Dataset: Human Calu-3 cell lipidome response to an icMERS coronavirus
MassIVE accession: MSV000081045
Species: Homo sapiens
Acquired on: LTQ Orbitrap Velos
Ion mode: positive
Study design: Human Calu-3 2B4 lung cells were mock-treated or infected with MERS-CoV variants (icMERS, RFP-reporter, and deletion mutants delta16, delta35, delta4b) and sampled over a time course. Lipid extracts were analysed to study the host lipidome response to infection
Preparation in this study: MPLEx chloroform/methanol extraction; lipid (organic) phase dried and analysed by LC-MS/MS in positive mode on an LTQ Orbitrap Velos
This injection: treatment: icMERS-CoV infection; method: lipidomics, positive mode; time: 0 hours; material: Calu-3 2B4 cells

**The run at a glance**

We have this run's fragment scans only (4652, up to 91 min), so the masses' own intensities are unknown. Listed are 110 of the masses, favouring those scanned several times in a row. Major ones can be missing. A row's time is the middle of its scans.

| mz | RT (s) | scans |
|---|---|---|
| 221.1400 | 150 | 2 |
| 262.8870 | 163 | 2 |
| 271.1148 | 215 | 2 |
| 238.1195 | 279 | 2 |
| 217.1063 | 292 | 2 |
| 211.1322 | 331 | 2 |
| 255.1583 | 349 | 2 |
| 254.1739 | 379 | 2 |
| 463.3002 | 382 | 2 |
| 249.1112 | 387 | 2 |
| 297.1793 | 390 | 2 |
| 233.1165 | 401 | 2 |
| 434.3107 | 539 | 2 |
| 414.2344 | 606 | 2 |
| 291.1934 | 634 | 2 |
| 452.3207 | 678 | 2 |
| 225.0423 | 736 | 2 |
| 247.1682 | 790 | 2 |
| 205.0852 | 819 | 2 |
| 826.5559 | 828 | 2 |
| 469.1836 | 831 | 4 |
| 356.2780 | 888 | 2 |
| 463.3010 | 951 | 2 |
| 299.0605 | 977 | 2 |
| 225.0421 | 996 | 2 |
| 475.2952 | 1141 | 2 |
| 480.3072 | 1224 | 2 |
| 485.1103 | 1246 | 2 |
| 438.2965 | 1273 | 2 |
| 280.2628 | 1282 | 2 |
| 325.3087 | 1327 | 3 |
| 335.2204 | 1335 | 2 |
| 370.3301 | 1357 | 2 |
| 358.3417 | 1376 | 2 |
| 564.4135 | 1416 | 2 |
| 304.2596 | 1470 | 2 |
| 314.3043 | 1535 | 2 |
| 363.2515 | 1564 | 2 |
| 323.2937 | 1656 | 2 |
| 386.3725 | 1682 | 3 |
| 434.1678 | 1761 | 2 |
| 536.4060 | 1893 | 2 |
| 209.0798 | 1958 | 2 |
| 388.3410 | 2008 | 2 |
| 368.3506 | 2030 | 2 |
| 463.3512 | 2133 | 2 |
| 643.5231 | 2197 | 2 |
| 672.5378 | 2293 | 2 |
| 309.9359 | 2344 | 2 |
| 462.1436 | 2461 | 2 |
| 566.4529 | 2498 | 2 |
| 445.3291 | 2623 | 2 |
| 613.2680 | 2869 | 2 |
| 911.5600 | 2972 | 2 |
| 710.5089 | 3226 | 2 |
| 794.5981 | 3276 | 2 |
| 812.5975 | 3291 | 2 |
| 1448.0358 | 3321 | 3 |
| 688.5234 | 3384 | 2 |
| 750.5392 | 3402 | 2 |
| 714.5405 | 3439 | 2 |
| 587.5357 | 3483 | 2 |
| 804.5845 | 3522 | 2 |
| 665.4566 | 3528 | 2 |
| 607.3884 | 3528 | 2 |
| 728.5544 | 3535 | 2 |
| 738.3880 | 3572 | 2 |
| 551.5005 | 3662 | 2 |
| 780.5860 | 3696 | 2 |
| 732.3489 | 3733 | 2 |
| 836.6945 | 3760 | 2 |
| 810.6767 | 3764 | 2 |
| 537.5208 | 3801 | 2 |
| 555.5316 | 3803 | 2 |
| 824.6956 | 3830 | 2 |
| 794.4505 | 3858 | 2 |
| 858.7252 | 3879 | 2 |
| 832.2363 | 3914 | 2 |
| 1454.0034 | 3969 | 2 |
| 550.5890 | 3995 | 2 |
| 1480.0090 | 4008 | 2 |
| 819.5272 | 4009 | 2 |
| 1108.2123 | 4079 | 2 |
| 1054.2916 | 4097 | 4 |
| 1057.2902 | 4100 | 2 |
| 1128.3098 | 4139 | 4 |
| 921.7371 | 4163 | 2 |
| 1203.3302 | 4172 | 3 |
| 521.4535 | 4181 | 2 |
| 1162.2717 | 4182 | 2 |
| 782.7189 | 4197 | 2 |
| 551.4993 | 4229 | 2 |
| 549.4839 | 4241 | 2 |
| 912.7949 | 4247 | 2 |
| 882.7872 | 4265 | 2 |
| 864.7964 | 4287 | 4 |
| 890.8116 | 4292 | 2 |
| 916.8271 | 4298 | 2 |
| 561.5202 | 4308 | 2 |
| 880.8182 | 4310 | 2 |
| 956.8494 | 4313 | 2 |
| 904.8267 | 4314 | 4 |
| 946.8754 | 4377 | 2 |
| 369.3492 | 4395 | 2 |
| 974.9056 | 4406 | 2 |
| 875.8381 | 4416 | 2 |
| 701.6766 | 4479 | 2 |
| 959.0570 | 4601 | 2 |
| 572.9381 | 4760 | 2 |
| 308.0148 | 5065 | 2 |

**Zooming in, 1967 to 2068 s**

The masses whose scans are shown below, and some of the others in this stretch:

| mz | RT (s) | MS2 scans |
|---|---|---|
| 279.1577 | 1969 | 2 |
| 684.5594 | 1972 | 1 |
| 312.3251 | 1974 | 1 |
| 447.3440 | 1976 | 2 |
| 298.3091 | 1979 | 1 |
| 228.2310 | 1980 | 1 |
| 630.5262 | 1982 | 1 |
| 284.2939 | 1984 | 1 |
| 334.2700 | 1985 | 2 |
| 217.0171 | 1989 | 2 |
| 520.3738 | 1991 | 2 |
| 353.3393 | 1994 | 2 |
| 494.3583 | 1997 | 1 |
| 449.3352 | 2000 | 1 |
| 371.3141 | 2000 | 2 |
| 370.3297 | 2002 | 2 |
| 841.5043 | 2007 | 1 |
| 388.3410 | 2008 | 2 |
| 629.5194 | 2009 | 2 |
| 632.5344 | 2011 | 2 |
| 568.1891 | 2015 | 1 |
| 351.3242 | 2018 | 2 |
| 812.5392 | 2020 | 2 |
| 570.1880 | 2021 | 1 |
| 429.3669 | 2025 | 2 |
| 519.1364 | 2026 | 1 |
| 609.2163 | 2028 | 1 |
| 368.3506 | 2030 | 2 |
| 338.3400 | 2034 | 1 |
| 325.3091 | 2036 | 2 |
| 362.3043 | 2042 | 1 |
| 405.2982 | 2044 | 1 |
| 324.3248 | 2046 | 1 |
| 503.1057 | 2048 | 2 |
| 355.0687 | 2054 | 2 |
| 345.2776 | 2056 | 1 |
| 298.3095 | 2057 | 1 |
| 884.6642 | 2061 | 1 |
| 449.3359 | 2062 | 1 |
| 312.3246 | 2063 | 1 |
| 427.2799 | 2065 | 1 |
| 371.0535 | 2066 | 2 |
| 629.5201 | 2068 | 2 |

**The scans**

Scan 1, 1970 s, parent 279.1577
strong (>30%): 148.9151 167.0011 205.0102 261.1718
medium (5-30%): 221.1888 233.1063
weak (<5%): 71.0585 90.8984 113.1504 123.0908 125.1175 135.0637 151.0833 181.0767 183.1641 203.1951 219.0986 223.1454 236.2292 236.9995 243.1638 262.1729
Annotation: The ion is C16H23O4+. A better scan would help confirm this. Much of the strong signal is not assigned to this ion.

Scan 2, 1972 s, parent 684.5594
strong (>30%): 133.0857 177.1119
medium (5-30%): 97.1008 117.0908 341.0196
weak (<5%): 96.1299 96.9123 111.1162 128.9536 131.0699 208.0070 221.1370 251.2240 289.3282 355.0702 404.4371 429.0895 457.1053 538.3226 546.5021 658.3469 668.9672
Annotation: [M+NH4]+ of C36H74O10; a weak lead is CCCCCCCCCCCCCCCCCCOCCOCCOCCOCCOCCOCCOCCOCCOCCO or something close to it. Likely class: Organooxygen compounds.
Peaks:
  97.1008 C7H13+
  111.1162 C8H15+
  117.0908 C6H13O2+

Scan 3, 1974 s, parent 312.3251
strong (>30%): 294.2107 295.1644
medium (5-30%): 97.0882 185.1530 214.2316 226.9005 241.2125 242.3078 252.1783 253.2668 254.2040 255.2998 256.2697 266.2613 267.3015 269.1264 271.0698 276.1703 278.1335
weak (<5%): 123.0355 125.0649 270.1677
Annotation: Best ion formula, uncertain: C20H42NO+. A better scan would help confirm this.

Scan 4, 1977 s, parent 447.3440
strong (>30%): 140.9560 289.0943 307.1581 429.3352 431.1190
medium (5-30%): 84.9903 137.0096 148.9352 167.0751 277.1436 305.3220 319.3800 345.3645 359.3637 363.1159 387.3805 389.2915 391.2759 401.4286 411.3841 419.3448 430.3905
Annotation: Best ion formula, uncertain: C28H47O4+. Much of the strong signal is not assigned to this ion.

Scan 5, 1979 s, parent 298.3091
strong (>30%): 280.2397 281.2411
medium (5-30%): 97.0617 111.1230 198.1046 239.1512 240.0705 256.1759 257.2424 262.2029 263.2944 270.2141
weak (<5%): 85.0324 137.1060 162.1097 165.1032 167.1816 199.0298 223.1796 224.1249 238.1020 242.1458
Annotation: Best ion formula, uncertain: C19H40NO+. Much of the strong signal is not assigned to this ion.

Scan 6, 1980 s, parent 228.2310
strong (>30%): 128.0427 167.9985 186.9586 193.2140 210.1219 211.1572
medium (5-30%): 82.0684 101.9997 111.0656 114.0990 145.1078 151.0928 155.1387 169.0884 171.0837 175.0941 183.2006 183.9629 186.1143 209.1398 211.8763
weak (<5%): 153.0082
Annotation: Best ion formula, uncertain: C14H30NO+. Much of the strong signal is not assigned to this ion.

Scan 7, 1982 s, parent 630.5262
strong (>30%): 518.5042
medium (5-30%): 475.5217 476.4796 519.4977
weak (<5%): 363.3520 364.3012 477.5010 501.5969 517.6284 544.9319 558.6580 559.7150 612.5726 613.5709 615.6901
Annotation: Likely inorganic or metal-containing ion.

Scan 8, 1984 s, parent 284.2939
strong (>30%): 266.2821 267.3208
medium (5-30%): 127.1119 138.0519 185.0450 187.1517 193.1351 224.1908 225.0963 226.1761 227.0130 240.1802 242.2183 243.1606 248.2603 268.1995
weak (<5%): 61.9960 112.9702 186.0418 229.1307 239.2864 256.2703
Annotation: Best ion formula, uncertain: C18H38NO+. Much of the strong signal is not assigned to this ion.

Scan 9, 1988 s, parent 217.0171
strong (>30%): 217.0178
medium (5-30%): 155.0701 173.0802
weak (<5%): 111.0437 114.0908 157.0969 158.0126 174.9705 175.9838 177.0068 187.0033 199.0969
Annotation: Unassigned.

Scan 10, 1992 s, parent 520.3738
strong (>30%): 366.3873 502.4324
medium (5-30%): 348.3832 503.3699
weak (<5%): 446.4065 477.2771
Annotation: The ion is C27H55NO6P+. A better scan would help confirm this. Much of the strong signal is not assigned to this ion.

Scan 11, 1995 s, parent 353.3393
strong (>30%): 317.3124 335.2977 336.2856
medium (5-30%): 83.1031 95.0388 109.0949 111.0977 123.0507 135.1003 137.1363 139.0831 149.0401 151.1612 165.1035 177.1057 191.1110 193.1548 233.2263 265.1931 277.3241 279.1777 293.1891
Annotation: The ion is C23H45O2+. A better scan would help confirm this. Much of the strong signal is not assigned to this ion.

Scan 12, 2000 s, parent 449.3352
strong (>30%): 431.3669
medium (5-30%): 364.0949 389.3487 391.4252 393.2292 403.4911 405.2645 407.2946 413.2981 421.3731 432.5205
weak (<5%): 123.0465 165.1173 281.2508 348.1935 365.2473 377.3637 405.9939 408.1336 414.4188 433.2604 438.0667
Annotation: Best ion formula, uncertain: C26H45N2O4+. A better scan would help confirm this. Much of the strong signal is not assigned to this ion.

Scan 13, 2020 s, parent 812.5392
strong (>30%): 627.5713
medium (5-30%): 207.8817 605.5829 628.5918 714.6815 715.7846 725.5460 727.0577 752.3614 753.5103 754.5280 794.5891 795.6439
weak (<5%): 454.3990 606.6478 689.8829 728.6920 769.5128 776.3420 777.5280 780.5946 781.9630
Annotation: Best ion formula, uncertain: C44H79NO10P+.
Peaks:
  605.5829 C40H77O3+
  627.5713 C42H75O3+ (loss of C2H4NO7P)
  725.5460 C42H78O7P+ (loss of C2HNO3)

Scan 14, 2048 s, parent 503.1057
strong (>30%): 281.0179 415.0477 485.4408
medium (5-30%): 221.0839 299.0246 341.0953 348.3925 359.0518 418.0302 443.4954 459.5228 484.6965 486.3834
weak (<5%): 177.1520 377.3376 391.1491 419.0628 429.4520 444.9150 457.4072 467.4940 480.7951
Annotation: Likely siloxane background ion. A better scan would help confirm this.

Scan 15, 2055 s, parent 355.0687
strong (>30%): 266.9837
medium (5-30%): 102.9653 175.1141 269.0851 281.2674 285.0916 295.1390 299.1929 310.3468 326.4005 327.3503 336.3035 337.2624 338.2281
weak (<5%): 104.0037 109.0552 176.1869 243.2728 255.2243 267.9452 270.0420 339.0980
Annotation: Likely siloxane background ion. A better scan would help confirm this.

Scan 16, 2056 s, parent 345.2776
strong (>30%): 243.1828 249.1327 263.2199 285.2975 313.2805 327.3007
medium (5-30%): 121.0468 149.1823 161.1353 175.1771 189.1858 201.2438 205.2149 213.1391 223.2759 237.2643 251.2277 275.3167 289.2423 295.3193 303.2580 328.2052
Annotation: Best ion formula, uncertain: C23H37O2+. A better scan would help confirm this. Much of the strong signal is not assigned to this ion.

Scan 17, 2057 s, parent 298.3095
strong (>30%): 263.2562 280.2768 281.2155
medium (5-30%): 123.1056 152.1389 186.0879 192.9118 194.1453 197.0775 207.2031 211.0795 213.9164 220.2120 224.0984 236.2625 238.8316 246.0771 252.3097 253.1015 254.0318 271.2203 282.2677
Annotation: Best ion formula, uncertain: C19H40NO+.

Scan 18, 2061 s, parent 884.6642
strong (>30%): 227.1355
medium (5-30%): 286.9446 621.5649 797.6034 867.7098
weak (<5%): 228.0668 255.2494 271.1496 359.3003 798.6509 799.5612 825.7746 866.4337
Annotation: Best ion formula, uncertain: C46H94NO14+. A better scan would help confirm this. Much of the strong signal is not assigned to this ion.

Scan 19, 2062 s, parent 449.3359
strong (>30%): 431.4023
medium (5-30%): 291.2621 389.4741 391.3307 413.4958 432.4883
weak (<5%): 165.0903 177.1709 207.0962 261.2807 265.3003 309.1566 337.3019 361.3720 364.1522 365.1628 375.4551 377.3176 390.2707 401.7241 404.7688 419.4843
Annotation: Best ion formula, uncertain: C26H45N2O4+. A better scan would help confirm this. Much of the strong signal is not assigned to this ion.

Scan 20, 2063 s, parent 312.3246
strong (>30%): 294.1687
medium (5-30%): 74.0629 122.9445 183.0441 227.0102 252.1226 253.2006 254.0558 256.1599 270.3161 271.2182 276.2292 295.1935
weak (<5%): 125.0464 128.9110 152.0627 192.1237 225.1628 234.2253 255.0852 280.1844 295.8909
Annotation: Best ion formula, uncertain: C20H42NO+.

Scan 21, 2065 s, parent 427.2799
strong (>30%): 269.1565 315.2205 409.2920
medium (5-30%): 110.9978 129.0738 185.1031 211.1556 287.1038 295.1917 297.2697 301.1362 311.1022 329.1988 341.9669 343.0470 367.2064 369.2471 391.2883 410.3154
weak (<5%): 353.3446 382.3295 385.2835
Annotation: Best ion formula, uncertain: C25H40NaO4+. Another ion of the same compound would help confirm this.

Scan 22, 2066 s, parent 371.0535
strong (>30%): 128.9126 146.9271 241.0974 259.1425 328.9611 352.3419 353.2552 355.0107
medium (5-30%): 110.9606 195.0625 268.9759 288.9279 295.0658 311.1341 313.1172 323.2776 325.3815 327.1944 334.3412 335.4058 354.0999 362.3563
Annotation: Likely metal adduct ion. A better scan would help confirm this.

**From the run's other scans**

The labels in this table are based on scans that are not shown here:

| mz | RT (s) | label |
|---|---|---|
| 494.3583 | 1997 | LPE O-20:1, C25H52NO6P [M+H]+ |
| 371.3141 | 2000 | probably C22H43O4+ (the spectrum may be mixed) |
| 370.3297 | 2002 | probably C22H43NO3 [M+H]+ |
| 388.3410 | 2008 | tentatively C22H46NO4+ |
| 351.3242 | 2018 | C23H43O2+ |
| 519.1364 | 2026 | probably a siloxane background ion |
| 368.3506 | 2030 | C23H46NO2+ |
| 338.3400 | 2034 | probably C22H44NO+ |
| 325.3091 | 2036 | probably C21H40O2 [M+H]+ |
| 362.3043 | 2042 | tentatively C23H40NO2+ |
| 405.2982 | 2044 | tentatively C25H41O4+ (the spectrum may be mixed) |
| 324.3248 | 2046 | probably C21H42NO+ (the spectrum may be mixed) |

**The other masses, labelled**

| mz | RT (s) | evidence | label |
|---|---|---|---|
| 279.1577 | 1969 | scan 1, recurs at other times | probably C16H23O4+ (the spectrum may be mixed) (perhaps background, or a peak's tail) |
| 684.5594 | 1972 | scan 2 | tentatively CCCCCCCCCCCCCCCCCCOCCOCCOCCOCCOCCOCCOCCOCCOCCO or an isomer, C36H74O10 [M+NH4]+, usually a lab contaminant |
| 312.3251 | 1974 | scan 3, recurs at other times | tentatively C20H42NO+ (perhaps background, or a peak's tail) |
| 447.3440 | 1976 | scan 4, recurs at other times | tentatively C28H47O4+ (the spectrum may be mixed) (perhaps background, or a peak's tail) |
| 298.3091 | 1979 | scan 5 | tentatively C19H40NO+ (the spectrum may be mixed) |
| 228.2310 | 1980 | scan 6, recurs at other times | tentatively C14H30NO+ (the spectrum may be mixed) (perhaps background, or a peak's tail) |
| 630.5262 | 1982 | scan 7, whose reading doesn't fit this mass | unknown |
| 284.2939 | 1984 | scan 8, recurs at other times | tentatively C18H38NO+ (the spectrum may be mixed) (perhaps background, or a peak's tail) |
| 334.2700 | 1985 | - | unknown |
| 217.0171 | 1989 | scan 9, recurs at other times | unknown (perhaps background, or a peak's tail) |
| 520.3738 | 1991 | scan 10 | probably C27H55NO6P+ (the spectrum may be mixed) |
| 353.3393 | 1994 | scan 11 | probably C23H45O2+ (the spectrum may be mixed) |
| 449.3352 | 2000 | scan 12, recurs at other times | tentatively C26H45N2O4+ (the spectrum may be mixed) (perhaps background, or a peak's tail) |
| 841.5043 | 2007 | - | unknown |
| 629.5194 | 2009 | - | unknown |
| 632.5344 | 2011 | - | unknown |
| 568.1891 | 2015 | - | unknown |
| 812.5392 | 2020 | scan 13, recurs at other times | tentatively C44H79NO10P+ (perhaps background, or a peak's tail) |
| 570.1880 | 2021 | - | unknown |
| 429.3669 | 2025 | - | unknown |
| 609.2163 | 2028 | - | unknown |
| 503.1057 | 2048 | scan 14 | probably a siloxane background ion |
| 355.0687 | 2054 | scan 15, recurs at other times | probably a siloxane background ion (perhaps background, or a peak's tail) |
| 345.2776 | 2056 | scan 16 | tentatively C23H37O2+ (the spectrum may be mixed) |
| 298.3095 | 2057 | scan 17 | tentatively C19H40NO+ |
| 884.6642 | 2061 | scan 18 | tentatively C46H94NO14+ (the spectrum may be mixed) |
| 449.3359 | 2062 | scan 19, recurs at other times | tentatively C26H45N2O4+ (the spectrum may be mixed) (perhaps background, or a peak's tail) |
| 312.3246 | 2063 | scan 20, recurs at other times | tentatively C20H42NO+ (perhaps background, or a peak's tail) |
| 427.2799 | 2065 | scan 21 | tentatively C25H40NaO4+ |
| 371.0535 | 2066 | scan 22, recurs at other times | probably a metal adduct ion (perhaps background, or a peak's tail) |
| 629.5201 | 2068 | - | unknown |